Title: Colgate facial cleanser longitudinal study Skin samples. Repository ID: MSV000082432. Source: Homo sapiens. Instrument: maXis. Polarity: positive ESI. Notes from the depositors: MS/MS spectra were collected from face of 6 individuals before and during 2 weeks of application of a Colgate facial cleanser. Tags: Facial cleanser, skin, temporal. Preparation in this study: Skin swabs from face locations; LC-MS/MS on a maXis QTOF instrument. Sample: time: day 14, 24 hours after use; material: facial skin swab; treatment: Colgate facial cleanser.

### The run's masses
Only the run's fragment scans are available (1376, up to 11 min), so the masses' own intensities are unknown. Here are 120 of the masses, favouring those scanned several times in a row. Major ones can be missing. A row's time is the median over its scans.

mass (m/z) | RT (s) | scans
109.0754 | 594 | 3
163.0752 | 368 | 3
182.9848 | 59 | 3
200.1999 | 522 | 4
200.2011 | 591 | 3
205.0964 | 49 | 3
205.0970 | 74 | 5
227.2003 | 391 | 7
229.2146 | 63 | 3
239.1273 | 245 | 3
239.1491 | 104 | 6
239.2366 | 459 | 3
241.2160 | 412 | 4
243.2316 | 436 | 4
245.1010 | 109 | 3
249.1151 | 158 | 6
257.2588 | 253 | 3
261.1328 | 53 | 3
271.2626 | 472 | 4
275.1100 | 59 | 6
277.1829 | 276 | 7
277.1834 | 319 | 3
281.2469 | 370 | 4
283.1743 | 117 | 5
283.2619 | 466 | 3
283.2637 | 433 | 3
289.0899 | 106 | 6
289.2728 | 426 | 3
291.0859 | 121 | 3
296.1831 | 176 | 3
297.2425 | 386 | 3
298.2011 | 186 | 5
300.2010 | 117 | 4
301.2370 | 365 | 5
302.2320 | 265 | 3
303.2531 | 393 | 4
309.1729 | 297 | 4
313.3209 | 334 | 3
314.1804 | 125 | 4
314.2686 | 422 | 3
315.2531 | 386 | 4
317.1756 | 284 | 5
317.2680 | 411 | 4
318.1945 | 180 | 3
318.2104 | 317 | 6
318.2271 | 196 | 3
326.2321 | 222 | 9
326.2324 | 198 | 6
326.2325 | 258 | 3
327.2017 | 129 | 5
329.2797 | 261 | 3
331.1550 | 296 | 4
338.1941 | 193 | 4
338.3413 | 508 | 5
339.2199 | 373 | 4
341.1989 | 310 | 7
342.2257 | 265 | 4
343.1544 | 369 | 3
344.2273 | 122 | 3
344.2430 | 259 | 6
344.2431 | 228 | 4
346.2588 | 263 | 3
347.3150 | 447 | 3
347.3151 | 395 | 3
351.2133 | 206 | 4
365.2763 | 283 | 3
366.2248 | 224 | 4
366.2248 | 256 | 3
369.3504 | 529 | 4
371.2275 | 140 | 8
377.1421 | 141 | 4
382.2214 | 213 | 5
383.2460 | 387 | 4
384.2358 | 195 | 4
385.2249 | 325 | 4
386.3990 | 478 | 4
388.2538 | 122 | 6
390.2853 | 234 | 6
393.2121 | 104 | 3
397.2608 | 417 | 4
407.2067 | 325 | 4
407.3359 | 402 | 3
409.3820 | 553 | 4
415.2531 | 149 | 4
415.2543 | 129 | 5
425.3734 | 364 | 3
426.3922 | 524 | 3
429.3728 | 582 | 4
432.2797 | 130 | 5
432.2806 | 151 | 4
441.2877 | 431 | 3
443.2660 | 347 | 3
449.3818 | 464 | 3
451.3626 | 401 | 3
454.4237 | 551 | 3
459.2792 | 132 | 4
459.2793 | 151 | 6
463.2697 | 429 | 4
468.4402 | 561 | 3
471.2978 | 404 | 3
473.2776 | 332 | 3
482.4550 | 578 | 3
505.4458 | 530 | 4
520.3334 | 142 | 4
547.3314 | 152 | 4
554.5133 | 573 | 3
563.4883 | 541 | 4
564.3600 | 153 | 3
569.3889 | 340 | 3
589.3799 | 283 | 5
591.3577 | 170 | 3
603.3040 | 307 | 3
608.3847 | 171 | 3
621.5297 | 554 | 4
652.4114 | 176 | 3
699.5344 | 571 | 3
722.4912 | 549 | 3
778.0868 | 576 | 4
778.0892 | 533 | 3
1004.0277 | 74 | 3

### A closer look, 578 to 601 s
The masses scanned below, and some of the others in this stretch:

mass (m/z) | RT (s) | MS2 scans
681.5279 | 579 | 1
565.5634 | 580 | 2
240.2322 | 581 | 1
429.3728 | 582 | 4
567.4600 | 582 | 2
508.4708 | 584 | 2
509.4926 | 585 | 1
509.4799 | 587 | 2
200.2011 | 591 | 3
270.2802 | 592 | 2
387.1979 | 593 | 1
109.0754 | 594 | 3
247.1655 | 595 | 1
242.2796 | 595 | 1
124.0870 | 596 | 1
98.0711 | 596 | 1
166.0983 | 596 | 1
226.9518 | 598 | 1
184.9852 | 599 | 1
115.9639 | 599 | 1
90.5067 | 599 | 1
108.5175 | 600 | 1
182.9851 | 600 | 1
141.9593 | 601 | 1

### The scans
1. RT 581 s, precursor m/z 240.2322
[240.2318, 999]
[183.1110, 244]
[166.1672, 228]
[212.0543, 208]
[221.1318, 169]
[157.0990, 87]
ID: Ion formula probably C15H30NO+.

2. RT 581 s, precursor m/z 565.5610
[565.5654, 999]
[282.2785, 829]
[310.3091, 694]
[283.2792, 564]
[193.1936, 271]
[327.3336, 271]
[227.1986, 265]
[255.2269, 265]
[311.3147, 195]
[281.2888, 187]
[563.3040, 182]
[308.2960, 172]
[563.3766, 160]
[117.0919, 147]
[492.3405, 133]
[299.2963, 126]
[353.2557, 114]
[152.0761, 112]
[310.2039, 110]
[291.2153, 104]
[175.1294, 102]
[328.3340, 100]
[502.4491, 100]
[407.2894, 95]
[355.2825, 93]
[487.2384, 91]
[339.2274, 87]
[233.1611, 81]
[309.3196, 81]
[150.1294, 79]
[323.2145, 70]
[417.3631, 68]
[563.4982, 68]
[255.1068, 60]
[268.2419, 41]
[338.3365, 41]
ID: Composition C36H73N2O2+; not identified further. This scan alone may not settle the call.

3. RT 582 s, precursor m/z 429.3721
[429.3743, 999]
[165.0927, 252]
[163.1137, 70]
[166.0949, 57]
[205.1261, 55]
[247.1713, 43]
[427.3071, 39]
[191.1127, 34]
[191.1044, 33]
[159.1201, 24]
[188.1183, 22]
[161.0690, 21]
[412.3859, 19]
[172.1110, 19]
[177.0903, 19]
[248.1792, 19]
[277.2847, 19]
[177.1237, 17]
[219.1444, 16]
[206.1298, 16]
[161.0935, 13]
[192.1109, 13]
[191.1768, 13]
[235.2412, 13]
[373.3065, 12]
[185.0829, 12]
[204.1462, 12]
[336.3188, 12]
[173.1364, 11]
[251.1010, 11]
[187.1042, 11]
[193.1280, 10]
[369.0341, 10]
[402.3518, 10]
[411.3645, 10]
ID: Ion formula probably C29H49O2+.

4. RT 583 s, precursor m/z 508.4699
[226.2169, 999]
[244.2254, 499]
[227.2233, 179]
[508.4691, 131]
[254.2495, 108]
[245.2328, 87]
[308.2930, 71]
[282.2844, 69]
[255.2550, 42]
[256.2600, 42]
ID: Ion formula probably C32H62NO3+. (p = 0.64).
Ranked candidates for C32H61NO3 [M+H]+:
  CCCCCCCCC=CCCCCCCCC(=O)OCCNC(=O)CCCCCCCCCCC (in silico) 0.10
  other 0.90

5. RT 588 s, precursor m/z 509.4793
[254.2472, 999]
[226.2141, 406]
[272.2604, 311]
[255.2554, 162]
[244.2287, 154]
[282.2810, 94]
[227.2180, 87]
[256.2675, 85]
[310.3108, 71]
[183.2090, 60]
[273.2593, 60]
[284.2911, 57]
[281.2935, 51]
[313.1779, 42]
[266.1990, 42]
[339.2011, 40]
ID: Tentative formulas, best first: C30H61N4O2+ 0.09.

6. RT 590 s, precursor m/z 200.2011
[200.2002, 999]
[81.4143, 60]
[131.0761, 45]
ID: Composition C12H26NO+; not identified further. This scan alone may not settle the call.

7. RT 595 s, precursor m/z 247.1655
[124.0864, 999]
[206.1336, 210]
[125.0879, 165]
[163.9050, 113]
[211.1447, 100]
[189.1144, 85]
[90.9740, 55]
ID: Composition C12H19N6+; not identified further. This scan alone may not settle the call. (p = 0.92)

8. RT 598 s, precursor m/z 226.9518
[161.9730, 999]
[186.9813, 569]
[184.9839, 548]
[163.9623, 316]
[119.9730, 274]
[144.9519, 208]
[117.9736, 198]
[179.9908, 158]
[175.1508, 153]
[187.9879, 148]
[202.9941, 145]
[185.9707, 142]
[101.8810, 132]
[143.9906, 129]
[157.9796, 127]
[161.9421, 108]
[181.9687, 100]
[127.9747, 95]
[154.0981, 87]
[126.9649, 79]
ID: Reads as salt cluster ion. This scan alone may not settle the call. (p = 0.78)

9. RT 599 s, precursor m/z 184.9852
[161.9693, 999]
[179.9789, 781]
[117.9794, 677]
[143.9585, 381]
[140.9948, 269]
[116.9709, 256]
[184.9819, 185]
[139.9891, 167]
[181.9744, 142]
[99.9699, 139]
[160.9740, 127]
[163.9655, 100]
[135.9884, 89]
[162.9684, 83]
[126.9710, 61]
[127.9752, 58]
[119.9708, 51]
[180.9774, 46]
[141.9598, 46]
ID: Reads as inorganic or metal-containing ion. (p = 0.80)

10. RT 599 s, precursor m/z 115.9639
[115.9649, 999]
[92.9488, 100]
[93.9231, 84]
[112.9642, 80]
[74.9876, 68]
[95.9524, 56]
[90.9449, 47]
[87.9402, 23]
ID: Reads as inorganic or metal-containing ion. This scan alone may not settle the call. (p = 0.72)

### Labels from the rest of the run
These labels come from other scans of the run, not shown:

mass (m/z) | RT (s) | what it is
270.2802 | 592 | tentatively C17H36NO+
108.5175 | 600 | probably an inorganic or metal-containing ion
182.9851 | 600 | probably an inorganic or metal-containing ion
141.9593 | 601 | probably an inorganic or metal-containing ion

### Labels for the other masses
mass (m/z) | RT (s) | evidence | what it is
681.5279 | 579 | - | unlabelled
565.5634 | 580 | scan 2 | probably C36H73N2O2+
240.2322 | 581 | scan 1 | tentatively C15H30NO+
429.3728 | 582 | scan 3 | tentatively C29H49O2+
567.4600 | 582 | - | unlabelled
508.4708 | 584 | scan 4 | tentatively C32H62NO3+
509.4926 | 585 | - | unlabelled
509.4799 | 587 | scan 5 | unlabelled
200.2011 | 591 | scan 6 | probably C12H26NO+
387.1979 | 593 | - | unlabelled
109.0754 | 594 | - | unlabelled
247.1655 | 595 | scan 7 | probably C12H19N6+
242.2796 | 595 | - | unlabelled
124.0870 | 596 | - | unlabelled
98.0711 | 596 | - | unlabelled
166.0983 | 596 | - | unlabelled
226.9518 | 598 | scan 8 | probably a salt cluster ion
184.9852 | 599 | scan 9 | probably an inorganic or metal-containing ion
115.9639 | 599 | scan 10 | probably an inorganic or metal-containing ion
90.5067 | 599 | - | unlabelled